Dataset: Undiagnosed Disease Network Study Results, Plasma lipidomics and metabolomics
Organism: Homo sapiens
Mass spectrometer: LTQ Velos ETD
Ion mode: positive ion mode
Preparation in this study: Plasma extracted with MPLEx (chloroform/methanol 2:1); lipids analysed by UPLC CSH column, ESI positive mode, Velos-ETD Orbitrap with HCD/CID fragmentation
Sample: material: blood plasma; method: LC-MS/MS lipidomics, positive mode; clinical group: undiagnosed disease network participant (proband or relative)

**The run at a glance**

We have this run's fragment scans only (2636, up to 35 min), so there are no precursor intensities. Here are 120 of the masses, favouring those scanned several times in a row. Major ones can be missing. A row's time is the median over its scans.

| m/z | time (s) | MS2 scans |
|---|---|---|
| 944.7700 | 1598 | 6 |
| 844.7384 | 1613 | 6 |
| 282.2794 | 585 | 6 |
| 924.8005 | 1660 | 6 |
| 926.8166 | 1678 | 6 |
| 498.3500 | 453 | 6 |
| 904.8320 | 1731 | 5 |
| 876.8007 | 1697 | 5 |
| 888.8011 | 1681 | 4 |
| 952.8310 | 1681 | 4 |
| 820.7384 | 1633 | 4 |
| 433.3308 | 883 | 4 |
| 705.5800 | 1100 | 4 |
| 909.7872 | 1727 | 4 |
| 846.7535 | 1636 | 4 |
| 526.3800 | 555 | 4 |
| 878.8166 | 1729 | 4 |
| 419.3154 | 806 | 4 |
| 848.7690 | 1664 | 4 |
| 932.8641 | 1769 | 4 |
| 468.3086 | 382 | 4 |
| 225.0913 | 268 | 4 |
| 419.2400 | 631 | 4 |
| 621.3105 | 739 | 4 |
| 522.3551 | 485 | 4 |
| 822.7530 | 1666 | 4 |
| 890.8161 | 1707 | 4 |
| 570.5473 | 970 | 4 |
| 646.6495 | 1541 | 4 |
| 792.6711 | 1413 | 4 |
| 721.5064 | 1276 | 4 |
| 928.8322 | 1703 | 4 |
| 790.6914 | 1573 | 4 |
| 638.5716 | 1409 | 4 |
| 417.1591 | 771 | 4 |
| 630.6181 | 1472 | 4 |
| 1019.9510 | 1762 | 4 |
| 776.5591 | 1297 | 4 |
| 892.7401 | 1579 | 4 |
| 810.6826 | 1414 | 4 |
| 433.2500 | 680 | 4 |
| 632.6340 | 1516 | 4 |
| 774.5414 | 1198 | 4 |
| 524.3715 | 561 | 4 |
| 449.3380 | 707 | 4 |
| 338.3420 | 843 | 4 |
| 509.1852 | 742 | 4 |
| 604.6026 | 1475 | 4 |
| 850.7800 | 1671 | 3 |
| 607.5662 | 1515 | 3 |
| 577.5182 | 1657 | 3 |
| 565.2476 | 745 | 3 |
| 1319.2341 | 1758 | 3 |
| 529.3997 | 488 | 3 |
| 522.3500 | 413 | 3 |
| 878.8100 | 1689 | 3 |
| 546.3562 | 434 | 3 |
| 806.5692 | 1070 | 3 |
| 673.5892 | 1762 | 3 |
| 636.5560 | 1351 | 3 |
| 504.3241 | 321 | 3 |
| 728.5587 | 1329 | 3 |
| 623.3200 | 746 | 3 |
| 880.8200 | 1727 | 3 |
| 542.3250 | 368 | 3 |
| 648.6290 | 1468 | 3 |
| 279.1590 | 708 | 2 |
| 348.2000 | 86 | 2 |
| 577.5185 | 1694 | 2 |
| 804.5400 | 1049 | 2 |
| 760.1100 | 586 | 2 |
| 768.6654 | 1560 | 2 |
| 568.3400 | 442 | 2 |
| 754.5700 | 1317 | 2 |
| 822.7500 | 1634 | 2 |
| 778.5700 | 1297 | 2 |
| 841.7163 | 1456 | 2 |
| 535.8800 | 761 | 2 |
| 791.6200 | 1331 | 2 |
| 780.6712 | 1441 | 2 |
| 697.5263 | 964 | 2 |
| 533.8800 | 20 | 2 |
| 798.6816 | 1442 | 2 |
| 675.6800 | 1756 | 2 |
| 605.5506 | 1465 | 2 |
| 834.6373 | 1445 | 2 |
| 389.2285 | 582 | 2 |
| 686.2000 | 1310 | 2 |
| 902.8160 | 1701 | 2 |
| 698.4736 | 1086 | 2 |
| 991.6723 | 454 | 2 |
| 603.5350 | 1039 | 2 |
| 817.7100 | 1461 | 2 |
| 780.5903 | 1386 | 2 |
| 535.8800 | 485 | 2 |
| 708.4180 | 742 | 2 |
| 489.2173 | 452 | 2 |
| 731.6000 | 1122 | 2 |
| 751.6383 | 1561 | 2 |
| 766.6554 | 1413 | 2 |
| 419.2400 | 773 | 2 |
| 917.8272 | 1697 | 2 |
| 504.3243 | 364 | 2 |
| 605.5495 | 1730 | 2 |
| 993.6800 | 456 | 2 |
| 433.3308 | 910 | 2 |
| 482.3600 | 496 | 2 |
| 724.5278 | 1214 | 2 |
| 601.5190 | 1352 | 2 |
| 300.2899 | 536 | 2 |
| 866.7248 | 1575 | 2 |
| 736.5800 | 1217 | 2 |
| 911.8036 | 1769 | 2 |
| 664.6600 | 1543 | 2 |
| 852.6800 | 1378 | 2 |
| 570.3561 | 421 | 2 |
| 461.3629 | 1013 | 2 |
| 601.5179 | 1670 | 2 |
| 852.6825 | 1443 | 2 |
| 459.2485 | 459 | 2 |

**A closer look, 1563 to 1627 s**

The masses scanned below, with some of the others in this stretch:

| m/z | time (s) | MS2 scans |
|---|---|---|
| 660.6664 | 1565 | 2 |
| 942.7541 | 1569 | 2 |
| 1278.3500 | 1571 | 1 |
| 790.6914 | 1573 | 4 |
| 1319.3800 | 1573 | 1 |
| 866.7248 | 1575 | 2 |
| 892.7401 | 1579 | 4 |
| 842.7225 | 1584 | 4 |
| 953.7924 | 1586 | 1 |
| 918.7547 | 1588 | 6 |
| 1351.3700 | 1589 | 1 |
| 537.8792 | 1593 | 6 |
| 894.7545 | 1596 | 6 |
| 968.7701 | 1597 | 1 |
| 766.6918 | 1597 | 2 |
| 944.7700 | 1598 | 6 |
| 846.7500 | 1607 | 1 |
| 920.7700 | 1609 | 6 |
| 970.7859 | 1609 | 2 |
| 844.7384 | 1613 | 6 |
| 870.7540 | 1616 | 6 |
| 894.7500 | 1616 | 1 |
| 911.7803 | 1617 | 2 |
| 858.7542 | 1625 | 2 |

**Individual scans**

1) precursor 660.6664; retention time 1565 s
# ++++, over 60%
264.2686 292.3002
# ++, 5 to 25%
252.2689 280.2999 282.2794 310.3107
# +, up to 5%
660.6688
Fragments are those of a ceramide. Mass fits Cer 44:1;O2, C44H87NO3, as [M+H-H2O]+. Sum composition; the individual chains are not resolved.
Peak formulas, by exact mass: 252.2689: C17H34N+; 264.2686: C18H34N+; 280.2999: C19H38N+; 282.2794: C18H36NO+; 292.3002: C20H38N+; 310.3107: C20H40NO+; 660.6688: C44H86NO2+ (precursor)

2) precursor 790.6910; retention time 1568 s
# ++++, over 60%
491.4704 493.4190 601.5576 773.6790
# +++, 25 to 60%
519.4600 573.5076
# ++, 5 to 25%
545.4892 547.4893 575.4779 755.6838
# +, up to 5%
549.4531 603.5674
Ion formula C49H92NO6+; adduct and structure open.

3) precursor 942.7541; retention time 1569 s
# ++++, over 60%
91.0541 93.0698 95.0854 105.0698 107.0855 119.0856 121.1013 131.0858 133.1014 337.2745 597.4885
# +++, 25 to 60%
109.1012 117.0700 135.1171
Level 3: TG 58:11 | C61H96O6 | [M+NH4]+. Sum composition; the individual chains are not resolved.
Peak formulas, by exact mass: 91.0541: C7H7+; 93.0698: C7H9+; 95.0854: C7H11+; 105.0698: C8H9+; 107.0855: C8H11+; 109.1012: C8H13+; 117.0700: C9H9+; 119.0856: C9H11+; 121.1013: C9H13+; 131.0858: C10H11+; 133.1014: C10H13+; 135.1171: C10H15+; 337.2745: C21H37O3+; 597.4885: C39H65O4+

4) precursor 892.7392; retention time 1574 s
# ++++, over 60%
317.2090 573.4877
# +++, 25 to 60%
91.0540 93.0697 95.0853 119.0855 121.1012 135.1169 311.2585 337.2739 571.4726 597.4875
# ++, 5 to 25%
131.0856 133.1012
Lipid: TG 54:8 (C57H94O6, [M+NH4]+). Only the total of carbons and double bonds is known.
Peak formulas, by exact mass: 91.0540: C7H7+; 93.0697: C7H9+; 95.0853: C7H11+; 119.0855: C9H11+; 121.1012: C9H13+; 131.0856: C10H11+; 133.1012: C10H13+; 135.1169: C10H15+; 311.2585: C19H35O3+; 337.2739: C21H37O3+; 571.4726: C37H63O4+; 573.4877: C37H65O4+; 597.4875: C39H65O4+

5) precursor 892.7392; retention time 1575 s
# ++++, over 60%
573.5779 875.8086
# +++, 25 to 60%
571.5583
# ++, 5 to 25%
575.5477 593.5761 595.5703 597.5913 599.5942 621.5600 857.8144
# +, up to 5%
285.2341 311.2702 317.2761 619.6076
Best ion formula, uncertain: C57H98NO6+.

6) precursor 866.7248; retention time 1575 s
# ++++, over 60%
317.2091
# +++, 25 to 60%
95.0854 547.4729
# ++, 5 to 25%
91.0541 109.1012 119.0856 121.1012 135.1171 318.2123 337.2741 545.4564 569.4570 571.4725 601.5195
Ion formula C55H96NO6+; adduct and structure open. Confidence 1.00. Likely class: Glycerolipids.
Peak formulas, by exact mass: 91.0541: C7H7+; 95.0854: C7H11+; 109.1012: C8H13+; 119.0856: C9H11+; 121.1012: C9H13+; 135.1171: C10H15+; 337.2741: C21H37O3+; 545.4564: C35H61O4+; 547.4729: C35H63O4+; 569.4570: C37H61O4+; 571.4725: C37H63O4+; 601.5195: C39H69O4+

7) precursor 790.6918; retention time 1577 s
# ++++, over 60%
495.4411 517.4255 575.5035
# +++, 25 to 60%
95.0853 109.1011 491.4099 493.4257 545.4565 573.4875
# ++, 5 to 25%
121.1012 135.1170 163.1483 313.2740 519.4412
[M+NH4]+ of TG 46:3, C49H88O6 (rule-based lipid annotation). Only the total of carbons and double bonds is known.
Peak formulas, by exact mass: 95.0853: C7H11+; 109.1011: C8H13+; 121.1012: C9H13+; 135.1170: C10H15+; 163.1483: C12H19+; 313.2740: C19H37O3+; 491.4099: C31H55O4+; 493.4257: C31H57O4+; 495.4411: C31H59O4+; 517.4255: C33H57O4+; 519.4412: C33H59O4+; 545.4565: C35H61O4+; 573.4875: C37H65O4+; 575.5035: C37H67O4+

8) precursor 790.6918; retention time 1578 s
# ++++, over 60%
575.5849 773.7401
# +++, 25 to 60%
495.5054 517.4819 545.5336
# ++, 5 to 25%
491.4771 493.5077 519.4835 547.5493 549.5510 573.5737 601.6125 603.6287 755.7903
Ion formula C49H92NO6+; adduct and structure open. This scan alone may not settle the call.

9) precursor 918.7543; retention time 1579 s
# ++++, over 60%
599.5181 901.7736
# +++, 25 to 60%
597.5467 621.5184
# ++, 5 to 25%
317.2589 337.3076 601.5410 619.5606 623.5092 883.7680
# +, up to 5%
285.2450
Best ion formula, uncertain: C59H100NO6+.

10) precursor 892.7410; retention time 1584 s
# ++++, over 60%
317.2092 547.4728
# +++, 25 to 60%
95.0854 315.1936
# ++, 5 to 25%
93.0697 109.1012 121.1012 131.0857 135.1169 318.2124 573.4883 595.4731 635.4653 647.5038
Level 3: TG 54:8 | C57H94O6 | [M+NH4]+.
Peak formulas, by exact mass: 93.0697: C7H9+; 95.0854: C7H11+; 109.1012: C8H13+; 121.1012: C9H13+; 131.0857: C10H11+; 135.1169: C10H15+; 547.4728: C35H63O4+; 573.4883: C37H65O4+; 595.4731: C39H63O4+; 635.4653: C41H63O5+; 647.5038: C43H67O4+

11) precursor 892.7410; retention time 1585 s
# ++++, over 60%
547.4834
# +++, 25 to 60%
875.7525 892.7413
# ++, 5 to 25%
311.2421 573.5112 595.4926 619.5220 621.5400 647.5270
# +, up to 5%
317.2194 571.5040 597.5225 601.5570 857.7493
Best ion formula, uncertain: C57H98NO6+. Confidence 0.78. Likely class: Glycerolipids. This scan alone may not settle the call.
Peak formulas, by exact mass: 595.4926: C36H67O6+; 597.5225: C40H69O3+; 601.5570: C40H73O3+; 892.7413: C57H98NO6+ (precursor)

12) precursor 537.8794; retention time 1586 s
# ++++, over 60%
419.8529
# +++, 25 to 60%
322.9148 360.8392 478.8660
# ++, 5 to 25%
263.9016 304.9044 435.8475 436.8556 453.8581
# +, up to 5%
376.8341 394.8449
Reads as inorganic or metal-containing ion. Confidence 0.80.

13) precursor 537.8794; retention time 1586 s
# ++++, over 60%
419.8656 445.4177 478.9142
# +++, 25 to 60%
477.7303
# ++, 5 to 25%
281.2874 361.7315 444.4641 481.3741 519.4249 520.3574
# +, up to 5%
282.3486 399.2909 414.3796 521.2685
Reads as inorganic or metal-containing ion. This scan alone may not settle the call. Confidence 0.78.

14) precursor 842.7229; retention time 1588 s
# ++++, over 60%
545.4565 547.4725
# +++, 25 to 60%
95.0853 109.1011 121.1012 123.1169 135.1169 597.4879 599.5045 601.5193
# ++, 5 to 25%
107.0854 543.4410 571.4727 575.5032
[M+NH4]+ of TG 50:5, C53H92O6 (rule-based lipid annotation).
Peak formulas, by exact mass: 95.0853: C7H11+; 107.0854: C8H11+; 109.1011: C8H13+; 121.1012: C9H13+; 123.1169: C9H15+; 135.1169: C10H15+; 543.4410: C35H59O4+; 545.4565: C35H61O4+; 547.4725: C35H63O4+; 571.4727: C37H63O4+; 575.5032: C37H67O4+; 597.4879: C39H65O4+; 599.5045: C39H67O4+; 601.5193: C39H69O4+

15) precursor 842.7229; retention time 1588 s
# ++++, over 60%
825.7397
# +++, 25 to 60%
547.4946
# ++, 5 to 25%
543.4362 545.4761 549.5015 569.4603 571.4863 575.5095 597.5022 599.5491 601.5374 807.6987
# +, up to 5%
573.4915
Best ion formula, uncertain: C53H96NO6+. Much of the strong signal is not assigned to this ion.

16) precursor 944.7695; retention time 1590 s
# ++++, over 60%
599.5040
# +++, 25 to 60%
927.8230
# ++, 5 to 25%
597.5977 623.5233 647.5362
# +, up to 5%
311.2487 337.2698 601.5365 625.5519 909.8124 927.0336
Likely formula C61H98O6 ([M+NH4]+, ion C61H102NO6+). Confidence 1.00. Likely class: Glycerolipids.
Peak formulas, by exact mass: 597.5977: C42H77O+; 599.5040: C39H67O4+; 601.5365: C43H69O+; 623.5233: C38H71O6+

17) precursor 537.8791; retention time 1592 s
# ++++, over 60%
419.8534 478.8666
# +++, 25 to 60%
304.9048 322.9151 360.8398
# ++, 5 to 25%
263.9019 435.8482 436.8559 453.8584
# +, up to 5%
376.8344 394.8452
Reads as inorganic or metal-containing ion. Confidence 0.80.

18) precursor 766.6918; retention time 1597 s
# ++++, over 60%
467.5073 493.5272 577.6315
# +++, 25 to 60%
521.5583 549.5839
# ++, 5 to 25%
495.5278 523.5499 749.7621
Ion formula C47H92NO6+; adduct and structure open. This scan alone may not settle the call.

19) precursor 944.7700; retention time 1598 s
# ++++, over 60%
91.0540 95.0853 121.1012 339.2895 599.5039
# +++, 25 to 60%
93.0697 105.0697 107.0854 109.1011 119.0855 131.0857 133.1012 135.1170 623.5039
Lipid: TG 58:10 (C61H98O6, [M+NH4]+).
Peak formulas, by exact mass: 91.0540: C7H7+; 93.0697: C7H9+; 95.0853: C7H11+; 105.0697: C8H9+; 107.0854: C8H11+; 109.1011: C8H13+; 119.0855: C9H11+; 121.1012: C9H13+; 131.0857: C10H11+; 133.1012: C10H13+; 135.1170: C10H15+; 339.2895: C21H39O3+; 599.5039: C39H67O4+; 623.5039: C41H67O4+

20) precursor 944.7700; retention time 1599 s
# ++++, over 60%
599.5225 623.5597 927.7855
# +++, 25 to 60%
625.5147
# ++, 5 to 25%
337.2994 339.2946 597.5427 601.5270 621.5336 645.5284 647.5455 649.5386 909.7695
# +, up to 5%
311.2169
Likely formula C61H98O6 ([M+NH4]+, ion C61H102NO6+).

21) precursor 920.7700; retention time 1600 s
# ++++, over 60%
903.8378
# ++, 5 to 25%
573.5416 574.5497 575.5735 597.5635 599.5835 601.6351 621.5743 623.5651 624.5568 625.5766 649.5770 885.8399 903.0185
Best ion formula, uncertain: C59H102NO6+.

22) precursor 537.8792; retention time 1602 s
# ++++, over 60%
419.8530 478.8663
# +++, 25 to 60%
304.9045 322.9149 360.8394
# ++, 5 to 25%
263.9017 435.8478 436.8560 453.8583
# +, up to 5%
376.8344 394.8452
Reads as inorganic or metal-containing ion. Confidence 0.80.

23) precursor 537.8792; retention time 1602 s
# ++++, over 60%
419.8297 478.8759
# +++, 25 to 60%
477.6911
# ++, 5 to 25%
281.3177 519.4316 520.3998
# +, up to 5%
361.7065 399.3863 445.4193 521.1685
Reads as inorganic or metal-containing ion. Confidence 0.65.

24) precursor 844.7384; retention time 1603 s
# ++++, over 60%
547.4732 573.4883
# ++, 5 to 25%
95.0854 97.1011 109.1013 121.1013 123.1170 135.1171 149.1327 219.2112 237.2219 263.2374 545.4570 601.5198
Lipid: TG 50:4 (C53H94O6, [M+NH4]+). Sum composition; the individual chains are not resolved.
Peak formulas, by exact mass: 95.0854: C7H11+; 97.1011: C7H13+; 109.1013: C8H13+; 121.1013: C9H13+; 123.1170: C9H15+; 135.1171: C10H15+; 149.1327: C11H17+; 219.2112: C16H27+; 237.2219: C16H29O+; 263.2374: C18H31O+; 545.4570: C35H61O4+; 547.4732: C35H63O4+; 573.4883: C37H65O4+; 601.5198: C39H69O4+

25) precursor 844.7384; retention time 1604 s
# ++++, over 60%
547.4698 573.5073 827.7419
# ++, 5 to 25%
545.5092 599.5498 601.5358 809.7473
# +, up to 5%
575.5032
Likely formula C53H94O6 ([M+NH4]+, ion C53H98NO6+). Confidence 0.93. Likely class: Glycerolipids.
Peak formulas, by exact mass: 547.4698: C35H63O4+; 573.5073: C34H69O6+; 575.5032: C37H67O4+

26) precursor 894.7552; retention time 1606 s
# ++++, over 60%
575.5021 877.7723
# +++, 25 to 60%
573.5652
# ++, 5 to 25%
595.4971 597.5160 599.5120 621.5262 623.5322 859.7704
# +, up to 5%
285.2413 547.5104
Likely formula C57H96O6 ([M+NH4]+, ion C57H100NO6+).

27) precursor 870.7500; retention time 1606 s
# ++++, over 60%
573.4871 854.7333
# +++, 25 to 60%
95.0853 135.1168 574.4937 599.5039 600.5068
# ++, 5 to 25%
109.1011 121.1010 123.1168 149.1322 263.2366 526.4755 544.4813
Lipid: TG 52:5 (C55H96O6, [M+NH4]+). Only the total of carbons and double bonds is known.
Peak formulas, by exact mass: 95.0853: C7H11+; 109.1011: C8H13+; 121.1010: C9H13+; 123.1168: C9H15+; 135.1168: C10H15+; 149.1322: C11H17+; 263.2366: C18H31O+; 526.4755: C36H62O2+•; 573.4871: C37H65O4+; 574.4937: C37H66O4+•; 599.5039: C39H67O4+; 854.7333: C55H98O6+•

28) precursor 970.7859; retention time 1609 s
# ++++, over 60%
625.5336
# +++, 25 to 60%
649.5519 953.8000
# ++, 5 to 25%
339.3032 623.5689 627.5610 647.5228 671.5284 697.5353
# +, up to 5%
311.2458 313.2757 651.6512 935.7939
Best ion formula, uncertain: C63H104NO6+.

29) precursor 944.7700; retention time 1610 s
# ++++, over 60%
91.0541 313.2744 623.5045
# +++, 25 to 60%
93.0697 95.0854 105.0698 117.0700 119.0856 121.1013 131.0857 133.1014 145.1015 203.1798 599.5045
triacylglycerol; TG 58:10; C61H98O6; [M+NH4]+. Only the total of carbons and double bonds is known.
Peak formulas, by exact mass: 91.0541: C7H7+; 93.0697: C7H9+; 95.0854: C7H11+; 105.0698: C8H9+; 117.0700: C9H9+; 119.0856: C9H11+; 121.1013: C9H13+; 131.0857: C10H11+; 133.1014: C10H13+; 145.1015: C11H13+; 203.1798: C15H23+; 313.2744: C19H37O3+; 599.5045: C39H67O4+; 623.5045: C41H67O4+

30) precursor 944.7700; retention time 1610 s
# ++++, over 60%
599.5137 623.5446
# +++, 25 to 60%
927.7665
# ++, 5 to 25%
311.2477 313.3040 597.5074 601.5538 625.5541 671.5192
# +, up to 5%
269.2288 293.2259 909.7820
Ion formula C61H102NO6+; adduct and structure open. Confidence 0.98. Likely class: Glycerolipids. This scan alone may not settle the call.
Peak formulas, by exact mass: 597.5074: C36H69O6+; 601.5538: C40H73O3+; 623.5446: C45H69N+•; 625.5541: C42H73O3+; 927.7665: C61H101NO5+•

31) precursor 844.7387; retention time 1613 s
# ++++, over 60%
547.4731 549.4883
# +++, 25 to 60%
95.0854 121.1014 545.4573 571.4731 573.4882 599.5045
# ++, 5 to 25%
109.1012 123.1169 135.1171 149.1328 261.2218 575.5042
[M+NH4]+ of TG 50:4, C53H94O6 (rule-based lipid annotation). Sum composition; the individual chains are not resolved.
Peak formulas, by exact mass: 95.0854: C7H11+; 109.1012: C8H13+; 121.1014: C9H13+; 123.1169: C9H15+; 135.1171: C10H15+; 149.1328: C11H17+; 261.2218: C18H29O+; 545.4573: C35H61O4+; 547.4731: C35H63O4+; 549.4883: C35H65O4+; 571.4731: C37H63O4+; 573.4882: C37H65O4+; 575.5042: C37H67O4+; 599.5045: C39H67O4+

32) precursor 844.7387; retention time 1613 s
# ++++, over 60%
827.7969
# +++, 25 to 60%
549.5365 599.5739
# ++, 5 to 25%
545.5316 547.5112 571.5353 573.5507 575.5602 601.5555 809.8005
Best ion formula, uncertain: C53H98NO6+.

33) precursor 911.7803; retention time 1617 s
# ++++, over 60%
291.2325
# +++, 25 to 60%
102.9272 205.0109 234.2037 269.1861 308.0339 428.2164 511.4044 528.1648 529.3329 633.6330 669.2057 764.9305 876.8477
Best ion formula, uncertain: C57H103N2O6+. This ion alone may not settle the call.

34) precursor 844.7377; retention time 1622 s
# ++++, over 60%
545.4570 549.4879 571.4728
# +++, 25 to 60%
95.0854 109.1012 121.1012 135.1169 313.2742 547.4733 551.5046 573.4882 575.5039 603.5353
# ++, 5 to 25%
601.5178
triacylglycerol; TG 50:4; C53H94O6; [M+NH4]+.
Peak formulas, by exact mass: 95.0854: C7H11+; 109.1012: C8H13+; 121.1012: C9H13+; 135.1169: C10H15+; 313.2742: C19H37O3+; 545.4570: C35H61O4+; 547.4733: C35H63O4+; 549.4879: C35H65O4+; 551.5046: C35H67O4+; 571.4728: C37H63O4+; 573.4882: C37H65O4+; 575.5039: C37H67O4+; 601.5178: C39H69O4+; 603.5353: C39H71O4+

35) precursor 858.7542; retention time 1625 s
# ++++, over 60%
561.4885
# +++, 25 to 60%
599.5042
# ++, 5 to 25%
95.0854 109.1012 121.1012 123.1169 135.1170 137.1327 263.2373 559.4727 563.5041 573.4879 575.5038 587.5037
[M+NH4]+ of TG 51:4, C54H96O6 (rule-based lipid annotation).
Peak formulas, by exact mass: 95.0854: C7H11+; 109.1012: C8H13+; 121.1012: C9H13+; 123.1169: C9H15+; 135.1170: C10H15+; 137.1327: C10H17+; 263.2373: C18H31O+; 559.4727: C36H63O4+; 561.4885: C36H65O4+; 563.5041: C36H67O4+; 573.4879: C37H65O4+; 575.5038: C37H67O4+; 587.5037: C38H67O4+; 599.5042: C39H67O4+

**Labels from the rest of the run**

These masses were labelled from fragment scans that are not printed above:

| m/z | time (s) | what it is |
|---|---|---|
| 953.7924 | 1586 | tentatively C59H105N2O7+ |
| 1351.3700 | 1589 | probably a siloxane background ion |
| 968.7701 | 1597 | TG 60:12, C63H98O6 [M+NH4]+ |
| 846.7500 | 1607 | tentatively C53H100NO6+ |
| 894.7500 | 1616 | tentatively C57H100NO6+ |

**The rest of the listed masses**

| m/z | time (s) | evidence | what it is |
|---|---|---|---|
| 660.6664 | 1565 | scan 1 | Cer 44:1;O2, C44H87NO3 [M+H-H2O]+ |
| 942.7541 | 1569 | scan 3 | TG 58:11, C61H96O6 [M+NH4]+ |
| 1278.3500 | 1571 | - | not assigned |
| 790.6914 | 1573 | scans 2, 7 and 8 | TG 46:3, C49H88O6 [M+NH4]+ |
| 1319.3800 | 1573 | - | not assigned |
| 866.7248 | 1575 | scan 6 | C55H96NO6+ |
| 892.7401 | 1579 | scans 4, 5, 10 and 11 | TG 54:8, C57H94O6 [M+NH4]+ |
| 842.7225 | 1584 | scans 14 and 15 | TG 50:5, C53H92O6 [M+NH4]+ |
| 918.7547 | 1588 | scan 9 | tentatively C59H100NO6+ |
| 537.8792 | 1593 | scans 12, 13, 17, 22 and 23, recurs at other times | probably an inorganic or metal-containing ion (perhaps background, or a peak's tail) |
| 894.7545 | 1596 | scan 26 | probably C57H96O6 [M+NH4]+ |
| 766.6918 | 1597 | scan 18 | probably C47H92NO6+ |
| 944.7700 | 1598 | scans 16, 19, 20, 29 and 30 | TG 58:10, C61H98O6 [M+NH4]+ |
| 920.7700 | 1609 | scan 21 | tentatively C59H102NO6+ |
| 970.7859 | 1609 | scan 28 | tentatively C63H104NO6+ |
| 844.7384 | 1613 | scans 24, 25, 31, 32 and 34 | TG 50:4, C53H94O6 [M+NH4]+ |
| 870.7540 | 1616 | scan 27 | TG 52:5, C55H96O6 [M+NH4]+ |
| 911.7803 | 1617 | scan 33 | tentatively C57H103N2O6+ |
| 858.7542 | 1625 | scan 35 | TG 51:4, C54H96O6 [M+NH4]+ |